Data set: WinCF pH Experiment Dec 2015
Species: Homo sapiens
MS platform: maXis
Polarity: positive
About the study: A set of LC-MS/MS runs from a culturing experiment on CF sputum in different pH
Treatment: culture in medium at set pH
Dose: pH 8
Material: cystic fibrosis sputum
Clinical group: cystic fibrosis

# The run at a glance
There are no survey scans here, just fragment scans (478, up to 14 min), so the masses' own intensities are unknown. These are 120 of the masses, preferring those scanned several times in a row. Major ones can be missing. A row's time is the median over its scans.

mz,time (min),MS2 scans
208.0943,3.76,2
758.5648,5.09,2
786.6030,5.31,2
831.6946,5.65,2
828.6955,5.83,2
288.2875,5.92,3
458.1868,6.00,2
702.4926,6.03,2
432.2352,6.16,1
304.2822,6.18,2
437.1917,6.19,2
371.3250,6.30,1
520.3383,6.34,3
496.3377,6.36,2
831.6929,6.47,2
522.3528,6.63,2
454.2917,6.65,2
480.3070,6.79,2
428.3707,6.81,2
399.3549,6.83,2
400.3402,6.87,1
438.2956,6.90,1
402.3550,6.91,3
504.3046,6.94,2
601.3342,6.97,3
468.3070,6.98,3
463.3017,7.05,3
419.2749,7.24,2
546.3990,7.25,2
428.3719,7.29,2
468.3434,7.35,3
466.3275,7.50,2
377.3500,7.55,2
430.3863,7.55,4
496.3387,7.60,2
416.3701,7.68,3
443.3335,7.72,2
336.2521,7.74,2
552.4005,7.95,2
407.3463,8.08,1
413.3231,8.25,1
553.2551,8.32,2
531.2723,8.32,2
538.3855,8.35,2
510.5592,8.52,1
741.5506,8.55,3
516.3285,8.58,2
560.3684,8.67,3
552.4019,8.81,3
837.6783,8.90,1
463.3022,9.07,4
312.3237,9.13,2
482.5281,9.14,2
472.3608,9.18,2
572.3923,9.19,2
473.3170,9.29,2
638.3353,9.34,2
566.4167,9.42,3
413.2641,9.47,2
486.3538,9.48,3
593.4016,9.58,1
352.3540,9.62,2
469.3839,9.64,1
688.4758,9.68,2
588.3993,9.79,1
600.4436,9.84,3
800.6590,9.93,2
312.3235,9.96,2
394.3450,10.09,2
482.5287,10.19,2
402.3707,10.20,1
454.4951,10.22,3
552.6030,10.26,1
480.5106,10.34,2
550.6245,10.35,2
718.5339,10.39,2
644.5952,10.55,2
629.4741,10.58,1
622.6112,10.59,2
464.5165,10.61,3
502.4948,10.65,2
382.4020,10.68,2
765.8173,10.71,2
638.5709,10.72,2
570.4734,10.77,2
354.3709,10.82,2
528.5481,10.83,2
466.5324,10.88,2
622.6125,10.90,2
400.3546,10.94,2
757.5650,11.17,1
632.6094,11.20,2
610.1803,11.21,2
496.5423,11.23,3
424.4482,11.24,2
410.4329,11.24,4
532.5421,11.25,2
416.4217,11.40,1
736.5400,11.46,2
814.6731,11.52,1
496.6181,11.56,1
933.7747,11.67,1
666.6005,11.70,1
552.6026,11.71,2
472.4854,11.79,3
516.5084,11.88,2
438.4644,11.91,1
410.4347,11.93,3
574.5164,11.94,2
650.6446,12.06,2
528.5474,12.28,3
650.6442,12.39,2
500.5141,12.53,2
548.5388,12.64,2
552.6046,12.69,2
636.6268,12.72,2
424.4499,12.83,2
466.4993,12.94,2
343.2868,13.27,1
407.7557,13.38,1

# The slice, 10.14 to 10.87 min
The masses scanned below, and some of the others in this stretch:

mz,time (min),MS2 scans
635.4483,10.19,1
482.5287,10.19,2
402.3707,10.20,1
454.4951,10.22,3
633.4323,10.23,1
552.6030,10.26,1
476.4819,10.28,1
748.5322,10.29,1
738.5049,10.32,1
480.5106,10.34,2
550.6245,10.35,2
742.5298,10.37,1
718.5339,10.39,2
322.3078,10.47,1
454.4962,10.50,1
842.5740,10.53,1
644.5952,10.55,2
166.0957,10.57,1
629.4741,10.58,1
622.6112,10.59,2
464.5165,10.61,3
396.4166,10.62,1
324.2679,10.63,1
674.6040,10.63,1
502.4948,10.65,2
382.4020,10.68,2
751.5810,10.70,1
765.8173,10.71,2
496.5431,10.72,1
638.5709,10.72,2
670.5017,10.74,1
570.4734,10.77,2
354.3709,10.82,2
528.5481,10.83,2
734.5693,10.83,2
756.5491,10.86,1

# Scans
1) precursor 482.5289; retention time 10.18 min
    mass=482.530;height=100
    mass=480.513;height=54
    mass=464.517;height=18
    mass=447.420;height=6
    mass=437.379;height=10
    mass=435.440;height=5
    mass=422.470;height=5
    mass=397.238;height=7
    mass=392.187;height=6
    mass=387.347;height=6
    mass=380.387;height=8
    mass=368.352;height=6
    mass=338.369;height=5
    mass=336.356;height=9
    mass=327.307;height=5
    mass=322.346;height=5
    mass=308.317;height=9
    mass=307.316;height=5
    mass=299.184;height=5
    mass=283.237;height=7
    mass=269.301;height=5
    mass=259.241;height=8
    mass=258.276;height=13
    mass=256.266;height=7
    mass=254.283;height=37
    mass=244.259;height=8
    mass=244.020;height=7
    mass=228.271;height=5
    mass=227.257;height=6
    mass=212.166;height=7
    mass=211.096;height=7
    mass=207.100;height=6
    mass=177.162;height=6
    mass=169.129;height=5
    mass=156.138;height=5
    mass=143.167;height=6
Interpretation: Ion formula probably C32H68NO+. A better scan would help confirm this.

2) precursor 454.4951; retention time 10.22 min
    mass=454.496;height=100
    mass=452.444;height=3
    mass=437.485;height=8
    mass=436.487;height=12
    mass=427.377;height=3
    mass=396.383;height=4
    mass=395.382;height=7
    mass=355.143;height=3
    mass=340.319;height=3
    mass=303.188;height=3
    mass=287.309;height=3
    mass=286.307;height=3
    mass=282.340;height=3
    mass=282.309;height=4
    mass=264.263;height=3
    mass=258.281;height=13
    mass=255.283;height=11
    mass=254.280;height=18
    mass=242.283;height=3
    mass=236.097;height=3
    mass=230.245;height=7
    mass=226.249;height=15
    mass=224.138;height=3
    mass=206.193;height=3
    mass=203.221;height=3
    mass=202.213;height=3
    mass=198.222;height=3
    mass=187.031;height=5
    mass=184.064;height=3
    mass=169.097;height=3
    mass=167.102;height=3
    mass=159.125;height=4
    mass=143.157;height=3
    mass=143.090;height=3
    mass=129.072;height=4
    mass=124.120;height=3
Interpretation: Ion formula probably C30H64NO+.

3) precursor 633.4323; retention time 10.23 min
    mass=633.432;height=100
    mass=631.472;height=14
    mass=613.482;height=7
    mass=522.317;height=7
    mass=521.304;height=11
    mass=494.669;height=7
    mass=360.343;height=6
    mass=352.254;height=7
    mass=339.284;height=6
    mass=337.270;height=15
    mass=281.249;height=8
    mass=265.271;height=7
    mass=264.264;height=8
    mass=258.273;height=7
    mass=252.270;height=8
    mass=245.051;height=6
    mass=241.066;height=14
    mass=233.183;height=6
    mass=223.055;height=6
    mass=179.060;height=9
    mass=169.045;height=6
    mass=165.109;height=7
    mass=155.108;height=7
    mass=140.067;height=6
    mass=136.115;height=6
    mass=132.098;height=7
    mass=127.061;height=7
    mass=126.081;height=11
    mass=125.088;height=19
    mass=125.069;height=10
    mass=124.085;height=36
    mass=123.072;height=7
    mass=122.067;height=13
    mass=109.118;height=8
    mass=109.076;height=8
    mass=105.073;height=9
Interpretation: Small ions: 109.076 C6H9N2+. Formula: undetermined. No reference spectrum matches.

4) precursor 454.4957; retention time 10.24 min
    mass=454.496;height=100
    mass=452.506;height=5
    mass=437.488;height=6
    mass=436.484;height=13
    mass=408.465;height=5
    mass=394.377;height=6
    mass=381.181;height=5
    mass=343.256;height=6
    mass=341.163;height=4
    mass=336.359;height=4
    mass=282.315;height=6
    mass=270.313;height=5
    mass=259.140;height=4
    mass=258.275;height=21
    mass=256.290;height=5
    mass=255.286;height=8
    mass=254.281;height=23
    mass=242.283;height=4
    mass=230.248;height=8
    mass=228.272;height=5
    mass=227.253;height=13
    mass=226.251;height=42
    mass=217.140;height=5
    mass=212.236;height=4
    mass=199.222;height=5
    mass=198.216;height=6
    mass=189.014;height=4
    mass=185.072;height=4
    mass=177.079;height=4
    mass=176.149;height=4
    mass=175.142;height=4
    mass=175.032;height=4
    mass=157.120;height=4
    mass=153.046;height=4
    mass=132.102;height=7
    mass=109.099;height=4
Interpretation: Ion formula probably C30H64NO+.

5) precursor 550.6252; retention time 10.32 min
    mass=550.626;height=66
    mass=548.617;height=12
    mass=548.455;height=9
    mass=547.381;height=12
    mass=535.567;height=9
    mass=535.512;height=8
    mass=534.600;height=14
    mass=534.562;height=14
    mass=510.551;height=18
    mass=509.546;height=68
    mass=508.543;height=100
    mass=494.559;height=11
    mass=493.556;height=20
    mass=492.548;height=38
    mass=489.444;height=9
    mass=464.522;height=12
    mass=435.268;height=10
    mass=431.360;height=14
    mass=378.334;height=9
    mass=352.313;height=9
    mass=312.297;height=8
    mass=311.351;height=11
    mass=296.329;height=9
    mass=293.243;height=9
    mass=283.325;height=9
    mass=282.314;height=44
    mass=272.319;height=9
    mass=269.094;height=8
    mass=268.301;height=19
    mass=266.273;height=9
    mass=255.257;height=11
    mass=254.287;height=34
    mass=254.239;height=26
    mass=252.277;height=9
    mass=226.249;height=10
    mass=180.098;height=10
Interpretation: Ion formula probably C38H80N+. Some main peaks are unassigned, so the spectrum may be mixed.

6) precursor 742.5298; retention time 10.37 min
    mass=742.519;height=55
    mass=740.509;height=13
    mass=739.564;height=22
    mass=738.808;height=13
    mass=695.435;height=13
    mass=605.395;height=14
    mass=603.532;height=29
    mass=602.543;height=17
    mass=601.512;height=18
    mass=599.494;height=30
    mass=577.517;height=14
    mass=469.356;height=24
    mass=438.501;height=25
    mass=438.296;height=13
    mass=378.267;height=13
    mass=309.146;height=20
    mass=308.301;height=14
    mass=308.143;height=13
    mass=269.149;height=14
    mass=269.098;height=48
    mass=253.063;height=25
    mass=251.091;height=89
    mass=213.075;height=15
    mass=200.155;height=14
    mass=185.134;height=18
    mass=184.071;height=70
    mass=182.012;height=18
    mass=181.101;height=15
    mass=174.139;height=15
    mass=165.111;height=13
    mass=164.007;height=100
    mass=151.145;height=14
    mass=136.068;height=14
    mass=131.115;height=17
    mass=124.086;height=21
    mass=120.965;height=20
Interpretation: Precursor loses C2H8NO4P to 601.512. Small ions: 124.086 C6H10N3+. Formula: undetermined. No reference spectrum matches.

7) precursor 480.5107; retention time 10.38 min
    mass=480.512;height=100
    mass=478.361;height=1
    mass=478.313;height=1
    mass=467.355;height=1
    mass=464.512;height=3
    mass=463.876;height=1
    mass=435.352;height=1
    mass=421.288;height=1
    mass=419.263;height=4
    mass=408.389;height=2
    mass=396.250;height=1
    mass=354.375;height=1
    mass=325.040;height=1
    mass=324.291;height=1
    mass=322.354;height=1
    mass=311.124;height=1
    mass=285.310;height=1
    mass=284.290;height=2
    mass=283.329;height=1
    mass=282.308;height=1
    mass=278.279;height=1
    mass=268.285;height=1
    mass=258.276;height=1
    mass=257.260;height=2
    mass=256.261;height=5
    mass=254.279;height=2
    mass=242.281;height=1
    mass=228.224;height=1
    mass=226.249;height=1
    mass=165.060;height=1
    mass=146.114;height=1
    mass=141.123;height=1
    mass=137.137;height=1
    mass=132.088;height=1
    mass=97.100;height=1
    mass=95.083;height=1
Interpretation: Ion formula probably C32H66NO+.

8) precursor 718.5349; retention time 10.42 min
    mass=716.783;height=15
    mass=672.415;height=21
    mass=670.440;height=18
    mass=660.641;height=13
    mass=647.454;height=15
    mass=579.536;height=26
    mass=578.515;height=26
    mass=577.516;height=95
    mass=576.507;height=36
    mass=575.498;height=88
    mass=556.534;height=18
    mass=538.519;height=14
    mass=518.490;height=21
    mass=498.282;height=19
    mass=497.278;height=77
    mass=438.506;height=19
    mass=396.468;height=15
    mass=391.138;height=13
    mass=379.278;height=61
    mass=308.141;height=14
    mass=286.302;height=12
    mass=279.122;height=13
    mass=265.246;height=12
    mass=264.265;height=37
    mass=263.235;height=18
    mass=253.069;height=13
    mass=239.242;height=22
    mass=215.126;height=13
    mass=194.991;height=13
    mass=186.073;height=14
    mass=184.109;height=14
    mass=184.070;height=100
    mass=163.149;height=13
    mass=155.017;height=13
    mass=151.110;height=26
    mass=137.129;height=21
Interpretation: Ion formula probably C39H77NO8P+.

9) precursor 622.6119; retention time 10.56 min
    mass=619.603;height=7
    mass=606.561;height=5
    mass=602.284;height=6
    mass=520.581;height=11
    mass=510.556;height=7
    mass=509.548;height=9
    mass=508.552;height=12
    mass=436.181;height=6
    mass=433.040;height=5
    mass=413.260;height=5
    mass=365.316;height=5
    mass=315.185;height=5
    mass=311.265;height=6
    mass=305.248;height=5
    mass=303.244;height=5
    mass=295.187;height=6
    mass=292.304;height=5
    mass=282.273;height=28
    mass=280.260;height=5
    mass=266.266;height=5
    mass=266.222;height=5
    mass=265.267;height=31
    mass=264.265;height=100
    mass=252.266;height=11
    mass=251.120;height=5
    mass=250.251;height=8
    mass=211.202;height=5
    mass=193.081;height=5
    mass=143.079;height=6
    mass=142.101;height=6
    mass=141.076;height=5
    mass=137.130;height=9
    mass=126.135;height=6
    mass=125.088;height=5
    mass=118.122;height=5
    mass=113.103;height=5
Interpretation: Ion formula probably C40H80NO3+. Some main peaks are unassigned, so the spectrum may be mixed.

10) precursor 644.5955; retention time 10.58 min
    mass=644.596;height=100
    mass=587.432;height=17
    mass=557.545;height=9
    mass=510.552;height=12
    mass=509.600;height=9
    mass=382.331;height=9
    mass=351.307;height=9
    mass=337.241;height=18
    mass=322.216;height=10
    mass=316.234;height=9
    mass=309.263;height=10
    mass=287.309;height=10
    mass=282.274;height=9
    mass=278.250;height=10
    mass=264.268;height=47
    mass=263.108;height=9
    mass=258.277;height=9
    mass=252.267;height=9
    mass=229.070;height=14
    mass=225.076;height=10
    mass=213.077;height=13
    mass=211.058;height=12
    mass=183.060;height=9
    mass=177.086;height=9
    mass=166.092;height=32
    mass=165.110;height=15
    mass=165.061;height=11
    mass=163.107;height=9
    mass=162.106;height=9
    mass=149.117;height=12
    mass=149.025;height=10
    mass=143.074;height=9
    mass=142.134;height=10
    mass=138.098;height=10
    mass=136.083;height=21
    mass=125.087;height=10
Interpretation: Ion formula probably C40H79NNaO3+. Another ion of the same compound would help confirm this.

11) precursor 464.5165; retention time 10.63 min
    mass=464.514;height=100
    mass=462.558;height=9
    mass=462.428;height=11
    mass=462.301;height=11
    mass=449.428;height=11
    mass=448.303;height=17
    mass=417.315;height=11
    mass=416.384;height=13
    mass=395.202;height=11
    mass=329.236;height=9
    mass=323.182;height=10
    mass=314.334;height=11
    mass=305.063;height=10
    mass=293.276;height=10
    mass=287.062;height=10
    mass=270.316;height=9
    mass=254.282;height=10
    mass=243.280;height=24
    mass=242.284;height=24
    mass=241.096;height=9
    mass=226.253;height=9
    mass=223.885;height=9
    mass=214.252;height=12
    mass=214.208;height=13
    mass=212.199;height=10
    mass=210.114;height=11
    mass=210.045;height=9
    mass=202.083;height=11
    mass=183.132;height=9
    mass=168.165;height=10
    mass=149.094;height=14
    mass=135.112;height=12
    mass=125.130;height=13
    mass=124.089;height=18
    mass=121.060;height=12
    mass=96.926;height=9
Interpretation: Ion formula probably C32H66N+. Some main peaks are unassigned, so the spectrum may be mixed.

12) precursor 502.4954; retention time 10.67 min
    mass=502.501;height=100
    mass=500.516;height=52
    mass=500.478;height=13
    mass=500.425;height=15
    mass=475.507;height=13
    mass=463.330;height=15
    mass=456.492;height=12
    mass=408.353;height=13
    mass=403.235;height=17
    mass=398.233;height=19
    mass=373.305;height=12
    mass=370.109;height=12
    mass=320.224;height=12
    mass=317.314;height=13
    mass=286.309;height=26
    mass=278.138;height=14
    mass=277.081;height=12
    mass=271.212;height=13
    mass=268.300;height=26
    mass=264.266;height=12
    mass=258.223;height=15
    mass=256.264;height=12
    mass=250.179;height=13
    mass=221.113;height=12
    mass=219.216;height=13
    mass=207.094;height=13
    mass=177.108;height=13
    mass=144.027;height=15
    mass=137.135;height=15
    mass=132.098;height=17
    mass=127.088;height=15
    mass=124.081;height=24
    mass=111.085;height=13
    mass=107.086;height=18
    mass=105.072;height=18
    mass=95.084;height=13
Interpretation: Precursor loses CH2O2 to 456.492. Small ions: 107.086 C8H11+. Formula: undetermined. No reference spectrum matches.

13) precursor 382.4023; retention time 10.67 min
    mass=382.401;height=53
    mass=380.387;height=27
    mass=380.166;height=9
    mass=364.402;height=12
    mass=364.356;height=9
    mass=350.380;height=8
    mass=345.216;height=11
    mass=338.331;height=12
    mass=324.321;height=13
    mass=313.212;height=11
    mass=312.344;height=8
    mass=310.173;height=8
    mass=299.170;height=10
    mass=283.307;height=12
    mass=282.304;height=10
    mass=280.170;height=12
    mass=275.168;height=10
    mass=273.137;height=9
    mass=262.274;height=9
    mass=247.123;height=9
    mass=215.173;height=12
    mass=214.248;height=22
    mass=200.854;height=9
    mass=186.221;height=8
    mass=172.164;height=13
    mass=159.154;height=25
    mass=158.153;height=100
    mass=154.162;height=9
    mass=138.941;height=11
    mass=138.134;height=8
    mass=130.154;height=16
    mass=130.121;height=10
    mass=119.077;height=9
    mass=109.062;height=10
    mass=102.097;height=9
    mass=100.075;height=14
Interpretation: Ion formula probably C25H52NO+. Some main peaks are unassigned, so the spectrum may be mixed.

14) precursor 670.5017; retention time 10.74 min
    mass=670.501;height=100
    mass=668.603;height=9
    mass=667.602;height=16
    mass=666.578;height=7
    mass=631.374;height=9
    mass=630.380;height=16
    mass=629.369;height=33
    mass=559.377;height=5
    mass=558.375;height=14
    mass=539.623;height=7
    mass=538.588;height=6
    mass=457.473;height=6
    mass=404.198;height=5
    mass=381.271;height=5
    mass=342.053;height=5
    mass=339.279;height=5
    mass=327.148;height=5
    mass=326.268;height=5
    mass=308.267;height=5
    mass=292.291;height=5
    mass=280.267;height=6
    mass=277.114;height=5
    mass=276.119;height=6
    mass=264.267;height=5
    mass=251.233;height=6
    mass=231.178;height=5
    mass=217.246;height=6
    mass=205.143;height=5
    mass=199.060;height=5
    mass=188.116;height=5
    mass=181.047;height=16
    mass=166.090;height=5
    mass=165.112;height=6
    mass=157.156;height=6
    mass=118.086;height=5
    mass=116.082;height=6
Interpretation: Small ions: 118.086 C5H12NO2+. Formula: undetermined. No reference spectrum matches.

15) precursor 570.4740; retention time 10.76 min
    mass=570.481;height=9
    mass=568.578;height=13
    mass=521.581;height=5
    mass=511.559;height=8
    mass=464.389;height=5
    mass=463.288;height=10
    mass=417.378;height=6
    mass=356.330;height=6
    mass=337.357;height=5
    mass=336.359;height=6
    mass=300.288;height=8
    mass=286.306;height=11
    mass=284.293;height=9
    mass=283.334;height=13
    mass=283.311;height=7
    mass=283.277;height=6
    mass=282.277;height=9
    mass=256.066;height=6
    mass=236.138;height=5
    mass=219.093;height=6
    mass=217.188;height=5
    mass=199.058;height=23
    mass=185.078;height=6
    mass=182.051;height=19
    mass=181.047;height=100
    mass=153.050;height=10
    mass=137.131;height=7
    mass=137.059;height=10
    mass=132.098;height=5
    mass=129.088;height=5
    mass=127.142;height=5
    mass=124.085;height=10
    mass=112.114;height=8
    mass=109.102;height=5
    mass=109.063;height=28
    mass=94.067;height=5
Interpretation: Ion formula probably C33H64NO6+. A better scan would help confirm this. Some main peaks are unassigned, so the spectrum may be mixed.

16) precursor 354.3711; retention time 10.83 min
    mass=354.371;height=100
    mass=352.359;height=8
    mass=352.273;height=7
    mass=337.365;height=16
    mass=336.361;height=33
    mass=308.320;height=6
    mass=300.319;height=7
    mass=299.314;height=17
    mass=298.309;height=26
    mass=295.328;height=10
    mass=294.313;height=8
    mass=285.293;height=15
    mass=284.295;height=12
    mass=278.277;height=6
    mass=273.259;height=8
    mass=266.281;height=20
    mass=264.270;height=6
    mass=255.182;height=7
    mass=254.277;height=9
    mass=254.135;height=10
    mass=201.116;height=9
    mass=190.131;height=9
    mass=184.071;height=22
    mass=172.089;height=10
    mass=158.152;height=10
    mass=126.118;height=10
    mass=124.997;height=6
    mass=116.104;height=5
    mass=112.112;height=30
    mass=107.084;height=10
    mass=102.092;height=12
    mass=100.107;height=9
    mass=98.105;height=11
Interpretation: Precursor loses H2O to 336.361, C4H8 to 298.309. Candidate ion formulas, none certain: C23H48NO+, score 0.91. Top candidate: [M+H]+ of C23H47NO. If C23H48NO+: peaks explained: 336.361 C23H46N+, 298.309 C19H40NO+, 294.313 C20H40N+, 284.295 C18H38NO+, 266.281 C18H36N+, 112.112 C7H14N+, 107.084 C8H11+, 102.092 C5H12NO+. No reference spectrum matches.

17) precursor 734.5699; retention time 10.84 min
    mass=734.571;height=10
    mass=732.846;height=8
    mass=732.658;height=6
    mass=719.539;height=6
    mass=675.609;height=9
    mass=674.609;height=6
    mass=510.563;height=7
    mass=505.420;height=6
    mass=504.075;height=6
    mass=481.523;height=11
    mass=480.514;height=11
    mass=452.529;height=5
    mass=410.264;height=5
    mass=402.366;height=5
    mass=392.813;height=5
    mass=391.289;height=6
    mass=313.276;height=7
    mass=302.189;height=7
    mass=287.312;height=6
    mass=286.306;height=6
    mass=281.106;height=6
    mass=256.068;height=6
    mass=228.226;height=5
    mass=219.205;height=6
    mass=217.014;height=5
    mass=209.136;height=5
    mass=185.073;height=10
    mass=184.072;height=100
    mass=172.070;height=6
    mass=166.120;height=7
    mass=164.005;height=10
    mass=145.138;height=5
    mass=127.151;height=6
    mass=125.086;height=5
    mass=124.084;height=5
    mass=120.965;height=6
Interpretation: Ion formula probably C40H81NO8P+. (p = 0.60). Class: Glycerophospholipids.
Fragment ions:
  209.136: C9H21O5+
  302.189: C22H24N+
  410.264: C19H41NO6P+
  480.514: C32H66NO+
  734.571: precursor

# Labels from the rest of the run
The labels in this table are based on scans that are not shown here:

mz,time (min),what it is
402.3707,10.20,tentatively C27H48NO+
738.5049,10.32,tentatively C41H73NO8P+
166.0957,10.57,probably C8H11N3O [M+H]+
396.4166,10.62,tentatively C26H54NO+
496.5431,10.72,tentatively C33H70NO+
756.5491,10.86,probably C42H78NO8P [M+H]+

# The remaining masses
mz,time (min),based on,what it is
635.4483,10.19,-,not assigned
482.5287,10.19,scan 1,tentatively C32H68NO+
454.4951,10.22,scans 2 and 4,tentatively C30H64NO+
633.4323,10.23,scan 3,not assigned
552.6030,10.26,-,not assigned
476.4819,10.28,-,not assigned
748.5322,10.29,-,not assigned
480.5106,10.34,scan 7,tentatively C32H66NO+
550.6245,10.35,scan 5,tentatively C38H80N+ (the spectrum may be mixed)
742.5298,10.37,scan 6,not assigned
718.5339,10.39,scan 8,tentatively C39H77NO8P+
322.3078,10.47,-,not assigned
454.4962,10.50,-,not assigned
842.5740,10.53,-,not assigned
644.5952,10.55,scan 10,tentatively C40H79NNaO3+
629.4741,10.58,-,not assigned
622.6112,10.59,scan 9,tentatively C40H80NO3+ (the spectrum may be mixed)
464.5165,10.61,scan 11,tentatively C32H66N+ (the spectrum may be mixed)
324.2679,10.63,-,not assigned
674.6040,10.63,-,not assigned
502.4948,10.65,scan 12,not assigned
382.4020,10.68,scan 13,tentatively C25H52NO+ (the spectrum may be mixed)
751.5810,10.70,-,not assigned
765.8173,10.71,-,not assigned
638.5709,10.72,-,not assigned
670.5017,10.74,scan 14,not assigned
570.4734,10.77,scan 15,tentatively C33H64NO6+ (the spectrum may be mixed)
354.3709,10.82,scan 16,not assigned
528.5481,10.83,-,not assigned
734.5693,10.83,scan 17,tentatively C40H81NO8P+